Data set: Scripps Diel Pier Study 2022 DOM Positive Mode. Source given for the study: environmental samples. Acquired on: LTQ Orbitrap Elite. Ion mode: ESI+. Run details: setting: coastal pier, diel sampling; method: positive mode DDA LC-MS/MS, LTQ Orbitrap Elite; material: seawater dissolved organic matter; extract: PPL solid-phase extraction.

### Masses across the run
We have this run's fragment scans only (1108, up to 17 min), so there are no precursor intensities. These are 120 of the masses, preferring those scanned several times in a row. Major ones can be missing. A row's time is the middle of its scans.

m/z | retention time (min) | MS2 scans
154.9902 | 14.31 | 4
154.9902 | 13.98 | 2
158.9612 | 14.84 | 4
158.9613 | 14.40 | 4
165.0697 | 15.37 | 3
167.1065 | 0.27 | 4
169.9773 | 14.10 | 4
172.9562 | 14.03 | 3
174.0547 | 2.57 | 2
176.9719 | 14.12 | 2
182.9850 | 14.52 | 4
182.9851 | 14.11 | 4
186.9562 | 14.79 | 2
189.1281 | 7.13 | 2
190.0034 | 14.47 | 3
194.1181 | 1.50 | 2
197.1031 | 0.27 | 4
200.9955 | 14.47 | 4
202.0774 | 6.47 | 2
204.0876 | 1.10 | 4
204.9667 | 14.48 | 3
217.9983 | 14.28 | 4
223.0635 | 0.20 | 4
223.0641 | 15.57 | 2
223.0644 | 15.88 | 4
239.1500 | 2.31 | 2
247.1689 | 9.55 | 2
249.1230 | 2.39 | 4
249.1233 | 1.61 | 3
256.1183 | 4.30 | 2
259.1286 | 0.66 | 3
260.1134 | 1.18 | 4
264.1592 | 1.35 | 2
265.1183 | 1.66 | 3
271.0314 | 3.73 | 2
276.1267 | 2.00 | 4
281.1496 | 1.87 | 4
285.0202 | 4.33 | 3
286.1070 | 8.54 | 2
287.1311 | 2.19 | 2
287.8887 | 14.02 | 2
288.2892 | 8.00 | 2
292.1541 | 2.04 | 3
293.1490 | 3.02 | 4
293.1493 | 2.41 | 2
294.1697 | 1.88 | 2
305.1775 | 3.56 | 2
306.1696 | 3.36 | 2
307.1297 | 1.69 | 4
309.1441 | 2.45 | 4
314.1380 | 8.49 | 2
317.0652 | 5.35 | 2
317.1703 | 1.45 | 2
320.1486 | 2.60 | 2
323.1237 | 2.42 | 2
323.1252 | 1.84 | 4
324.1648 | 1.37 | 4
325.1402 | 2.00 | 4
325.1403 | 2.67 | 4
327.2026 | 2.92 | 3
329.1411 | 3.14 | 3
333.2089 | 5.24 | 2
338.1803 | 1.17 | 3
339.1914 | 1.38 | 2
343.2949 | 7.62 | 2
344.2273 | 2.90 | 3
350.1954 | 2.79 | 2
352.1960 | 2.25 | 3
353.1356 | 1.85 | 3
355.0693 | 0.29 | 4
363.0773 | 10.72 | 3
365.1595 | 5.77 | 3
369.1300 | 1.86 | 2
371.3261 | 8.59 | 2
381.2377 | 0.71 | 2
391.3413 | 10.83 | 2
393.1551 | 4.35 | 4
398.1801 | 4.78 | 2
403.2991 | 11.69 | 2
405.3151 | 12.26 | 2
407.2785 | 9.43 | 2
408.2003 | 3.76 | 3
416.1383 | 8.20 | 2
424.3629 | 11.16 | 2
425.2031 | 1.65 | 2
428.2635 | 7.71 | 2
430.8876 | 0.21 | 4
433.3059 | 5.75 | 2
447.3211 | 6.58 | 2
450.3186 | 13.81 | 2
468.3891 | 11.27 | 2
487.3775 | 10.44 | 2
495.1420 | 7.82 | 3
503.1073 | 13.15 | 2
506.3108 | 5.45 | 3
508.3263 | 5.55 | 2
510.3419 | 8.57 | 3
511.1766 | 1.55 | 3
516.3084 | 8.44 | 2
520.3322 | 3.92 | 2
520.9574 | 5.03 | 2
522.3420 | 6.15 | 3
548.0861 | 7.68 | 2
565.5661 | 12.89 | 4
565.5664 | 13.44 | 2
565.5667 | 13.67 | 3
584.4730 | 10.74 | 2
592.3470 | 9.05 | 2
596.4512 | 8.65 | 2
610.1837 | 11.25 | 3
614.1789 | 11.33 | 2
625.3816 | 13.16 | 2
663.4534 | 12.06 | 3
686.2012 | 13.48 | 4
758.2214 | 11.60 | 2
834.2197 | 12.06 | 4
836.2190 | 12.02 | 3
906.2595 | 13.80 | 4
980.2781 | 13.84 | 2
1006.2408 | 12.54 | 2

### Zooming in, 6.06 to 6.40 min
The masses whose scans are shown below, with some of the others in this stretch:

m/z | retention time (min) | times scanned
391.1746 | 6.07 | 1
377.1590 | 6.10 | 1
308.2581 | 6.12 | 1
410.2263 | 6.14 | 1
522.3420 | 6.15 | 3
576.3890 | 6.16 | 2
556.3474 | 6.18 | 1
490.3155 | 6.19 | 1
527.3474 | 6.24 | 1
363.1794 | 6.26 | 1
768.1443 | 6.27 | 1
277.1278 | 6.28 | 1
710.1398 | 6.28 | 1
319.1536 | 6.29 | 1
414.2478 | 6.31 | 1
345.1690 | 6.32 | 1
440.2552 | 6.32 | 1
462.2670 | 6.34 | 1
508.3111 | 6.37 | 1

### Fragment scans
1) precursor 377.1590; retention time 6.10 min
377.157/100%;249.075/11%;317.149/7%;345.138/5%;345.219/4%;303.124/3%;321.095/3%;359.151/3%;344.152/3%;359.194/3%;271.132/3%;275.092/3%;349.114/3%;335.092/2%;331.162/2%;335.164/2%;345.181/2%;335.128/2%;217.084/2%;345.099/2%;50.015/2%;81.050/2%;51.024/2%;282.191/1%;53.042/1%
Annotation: Best ion formula, uncertain: C20H25O7+.

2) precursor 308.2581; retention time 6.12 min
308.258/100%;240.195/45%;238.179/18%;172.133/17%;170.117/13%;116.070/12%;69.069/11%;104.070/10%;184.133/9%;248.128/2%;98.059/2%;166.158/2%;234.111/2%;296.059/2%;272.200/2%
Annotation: Ion formula C19H34NO2+; adduct and structure open.
Assigned peaks: m/z 69.069 C5H9+; m/z 104.070 C4H10NO2+; m/z 116.070 C5H10NO2+; m/z 170.117 C9H16NO2+; m/z 172.133 C9H18NO2+; m/z 184.133 C10H18NO2+; m/z 238.179 C14H24NO2+ loss of C5H10; m/z 240.195 C14H26NO2+ loss of C5H8; m/z 308.258 C19H34NO2+ precursor

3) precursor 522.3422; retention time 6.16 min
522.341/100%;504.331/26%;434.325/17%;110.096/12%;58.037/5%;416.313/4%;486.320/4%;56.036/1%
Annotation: Best ion formula, uncertain: C29H48NO7+.
Assigned peaks: m/z 110.096 C7H12N+; m/z 416.313 C26H42NO3+; m/z 434.325 C26H44NO4+ loss of C3H4O3; m/z 486.320 C29H44NO5+ loss of 2 H2O; m/z 504.331 C29H46NO6+ loss of H2O; m/z 522.341 C29H48NO7+ precursor

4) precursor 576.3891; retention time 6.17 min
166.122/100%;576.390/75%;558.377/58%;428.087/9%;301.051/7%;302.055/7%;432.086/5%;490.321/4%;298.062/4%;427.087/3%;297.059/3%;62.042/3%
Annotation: Best ion formula, uncertain: C33H54NO7+.
Assigned peaks: m/z 166.122 C10H16NO+; m/z 558.377 C33H52NO6+ loss of H2O; m/z 576.390 C33H54NO7+ precursor

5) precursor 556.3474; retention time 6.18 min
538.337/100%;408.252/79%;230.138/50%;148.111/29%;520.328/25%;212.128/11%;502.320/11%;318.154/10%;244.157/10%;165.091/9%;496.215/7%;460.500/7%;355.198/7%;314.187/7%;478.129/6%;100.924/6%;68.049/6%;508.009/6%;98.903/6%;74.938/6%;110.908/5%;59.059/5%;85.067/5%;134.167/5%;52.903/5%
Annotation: By mass alone: 148.111 C10H14N+, 68.049 C4H6N+. Formula: undetermined. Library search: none.

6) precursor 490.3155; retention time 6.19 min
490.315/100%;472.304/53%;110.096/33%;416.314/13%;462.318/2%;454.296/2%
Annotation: Ion formula C28H44NO6+; adduct and structure open.
Ranked candidates for C28H43NO6 [M+H]+: Borrelidin, CC1CC(C)CC(C)C(O)C(C#N)=CC=CCC(C2CCCC2C(=O)O)OC(=O)CC(O)C(C)C1 0.14; something else 0.86
Assigned peaks: m/z 110.096 C7H12N+; m/z 416.314 C26H42NO3+ loss of C2H2O3; m/z 472.304 C28H42NO5+ loss of H2O; m/z 490.315 C28H44NO6+ precursor

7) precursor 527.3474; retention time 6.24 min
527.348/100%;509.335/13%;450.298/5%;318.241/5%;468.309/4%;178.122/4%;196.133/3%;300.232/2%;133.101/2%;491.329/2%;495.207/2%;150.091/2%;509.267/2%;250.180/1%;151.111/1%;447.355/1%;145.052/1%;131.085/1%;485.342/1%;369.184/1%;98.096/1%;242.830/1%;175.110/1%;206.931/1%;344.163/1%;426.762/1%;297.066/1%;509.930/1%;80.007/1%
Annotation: Ion formula C31H47N2O5+; adduct and structure open.
Assigned peaks: m/z 98.096 C6H12N+; m/z 131.085 C10H11+; m/z 133.101 C10H13+; m/z 150.091 C9H12NO+; m/z 151.111 C10H15O+; m/z 178.122 C11H16NO+; m/z 250.180 C15H24NO2+; m/z 318.241 C20H32NO2+; m/z 450.298 C29H40NO3+ loss of C2H7NO2; m/z 468.309 C29H42NO4+ loss of C2H5NO; m/z 509.335 C31H45N2O4+ loss of H2O; m/z 527.348 C31H47N2O5+ precursor

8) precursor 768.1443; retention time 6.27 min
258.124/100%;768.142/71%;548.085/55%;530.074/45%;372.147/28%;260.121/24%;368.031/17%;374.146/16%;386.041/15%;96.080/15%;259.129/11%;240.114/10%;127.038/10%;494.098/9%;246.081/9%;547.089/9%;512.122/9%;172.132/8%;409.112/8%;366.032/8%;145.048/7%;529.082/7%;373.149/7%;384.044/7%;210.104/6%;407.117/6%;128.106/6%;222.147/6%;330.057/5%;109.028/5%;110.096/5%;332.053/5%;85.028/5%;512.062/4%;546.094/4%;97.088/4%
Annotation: By mass alone: 172.132 C9H18NO2+, 127.038 C6H7O3+, 110.096 C7H12N+, 109.028 C6H5O2+, 96.080 C6H10N+. Formula: undetermined. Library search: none.

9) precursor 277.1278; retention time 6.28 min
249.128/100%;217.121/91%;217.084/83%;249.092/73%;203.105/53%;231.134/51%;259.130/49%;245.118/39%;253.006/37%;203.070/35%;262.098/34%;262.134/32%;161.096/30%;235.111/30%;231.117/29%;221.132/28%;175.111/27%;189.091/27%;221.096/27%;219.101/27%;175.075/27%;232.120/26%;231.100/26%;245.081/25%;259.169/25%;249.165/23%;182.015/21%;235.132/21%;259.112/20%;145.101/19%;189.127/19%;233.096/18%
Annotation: Best ion formula, uncertain: C12H21O7+. This spectrum alone may not be enough to confirm it.

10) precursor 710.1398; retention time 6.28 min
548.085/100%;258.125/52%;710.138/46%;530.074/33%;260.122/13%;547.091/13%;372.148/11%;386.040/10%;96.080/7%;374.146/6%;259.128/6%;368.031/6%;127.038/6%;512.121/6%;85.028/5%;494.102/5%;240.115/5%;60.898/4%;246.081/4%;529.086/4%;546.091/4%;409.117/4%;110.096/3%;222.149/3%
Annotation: Mass differences fit C6H10O5 to 548.085, C6H12O6 to 530.074. By mass alone: 127.038 C6H7O3+, 96.080 C6H10N+, 85.028 C4H5O2+. Formula: undetermined. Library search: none.

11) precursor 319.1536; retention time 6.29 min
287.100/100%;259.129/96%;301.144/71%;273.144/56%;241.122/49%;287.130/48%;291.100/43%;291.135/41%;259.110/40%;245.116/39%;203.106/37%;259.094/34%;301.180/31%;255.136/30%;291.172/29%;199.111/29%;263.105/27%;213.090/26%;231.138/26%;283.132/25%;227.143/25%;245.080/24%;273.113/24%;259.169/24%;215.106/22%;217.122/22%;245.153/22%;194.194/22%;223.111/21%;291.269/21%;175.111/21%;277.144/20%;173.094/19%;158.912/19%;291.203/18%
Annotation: Best ion formula, uncertain: C18H23O5+. This spectrum alone may not be enough to confirm it.

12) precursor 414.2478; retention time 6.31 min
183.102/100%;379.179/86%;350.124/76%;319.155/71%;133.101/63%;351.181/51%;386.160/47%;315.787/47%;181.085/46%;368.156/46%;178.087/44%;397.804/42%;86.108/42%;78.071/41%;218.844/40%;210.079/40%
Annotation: Best ion formula, uncertain: C21H36NO7+. This scan alone may not settle the call.

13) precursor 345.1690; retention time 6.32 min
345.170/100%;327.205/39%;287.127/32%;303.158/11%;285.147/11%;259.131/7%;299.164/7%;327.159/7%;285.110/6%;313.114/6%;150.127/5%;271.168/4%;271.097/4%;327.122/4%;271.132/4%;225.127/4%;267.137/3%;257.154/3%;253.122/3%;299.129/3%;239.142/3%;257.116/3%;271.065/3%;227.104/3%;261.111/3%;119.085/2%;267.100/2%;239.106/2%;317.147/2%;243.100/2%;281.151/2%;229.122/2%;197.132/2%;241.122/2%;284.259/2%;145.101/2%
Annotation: Ion C20H25O5+, likely [M+H]+ of C20H24O5; structure open.
Assigned peaks: m/z 119.085 C9H11+; m/z 145.101 C11H13+; m/z 197.132 C15H17+; m/z 225.127 C16H17O+; m/z 229.122 C15H17O2+; m/z 239.106 C16H15O2+; m/z 239.142 C17H19O+; m/z 241.122 C16H17O2+; m/z 243.100 C15H15O3+; m/z 253.122 C17H17O2+ loss of C3H8O3; m/z 257.116 C16H17O3+ loss of C4H8O2; m/z 259.131 C16H19O3+ loss of C4H6O2; m/z 261.111 C15H17O4+ loss of C5H8O; m/z 267.100 C17H15O3+; m/z 267.137 C18H19O2+ loss of C2H6O3; m/z 271.132 C17H19O3+ loss of C3H6O2; m/z 271.168 C18H23O2+ loss of C2H2O3; m/z 285.147 C18H21O3+ loss of C2H4O2; m/z 287.127 C17H19O4+ loss of C3H6O; m/z 299.164 C19H23O3+ loss of CH2O2; m/z 303.158 C18H23O4+ loss of C2H2O; m/z 345.170 C20H25O5+ precursor

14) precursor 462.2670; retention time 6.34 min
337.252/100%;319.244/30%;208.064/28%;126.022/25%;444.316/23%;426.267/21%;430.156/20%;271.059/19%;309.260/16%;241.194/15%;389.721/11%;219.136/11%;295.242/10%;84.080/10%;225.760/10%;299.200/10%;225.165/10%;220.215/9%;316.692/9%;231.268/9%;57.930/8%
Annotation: Best ion formula, uncertain: C26H40NO4S+.
Assigned peaks: m/z 84.080 C5H10N+; m/z 126.022 C2H8NO3S+; m/z 208.064 C7H14NO4S+; m/z 241.194 C18H25+; m/z 299.200 C20H27O2+; m/z 309.260 C20H37S+; m/z 319.244 C21H35S+; m/z 337.252 C24H33O+

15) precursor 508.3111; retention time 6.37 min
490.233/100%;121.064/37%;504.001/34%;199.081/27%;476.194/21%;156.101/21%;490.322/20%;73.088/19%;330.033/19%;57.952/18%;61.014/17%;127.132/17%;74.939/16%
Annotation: Best ion formula, uncertain: C24H46NO10+. This scan alone may not settle the call.

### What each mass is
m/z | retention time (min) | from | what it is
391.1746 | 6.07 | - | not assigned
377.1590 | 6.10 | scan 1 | tentatively C20H25O7+
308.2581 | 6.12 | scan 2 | C19H34NO2+
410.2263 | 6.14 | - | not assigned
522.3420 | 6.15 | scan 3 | tentatively C29H48NO7+
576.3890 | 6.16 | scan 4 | tentatively C33H54NO7+
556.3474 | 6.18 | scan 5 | not assigned
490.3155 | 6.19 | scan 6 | C28H44NO6+
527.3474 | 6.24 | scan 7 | C31H47N2O5+
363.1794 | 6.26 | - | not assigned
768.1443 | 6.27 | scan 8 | not assigned
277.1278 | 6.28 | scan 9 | tentatively C12H21O7+
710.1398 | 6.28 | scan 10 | not assigned
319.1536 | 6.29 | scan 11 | tentatively C18H23O5+
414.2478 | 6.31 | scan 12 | tentatively C21H36NO7+
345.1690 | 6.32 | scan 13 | probably C20H24O5 [M+H]+
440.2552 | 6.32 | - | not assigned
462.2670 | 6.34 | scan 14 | tentatively C26H40NO4S+
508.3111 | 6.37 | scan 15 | tentatively C24H46NO10+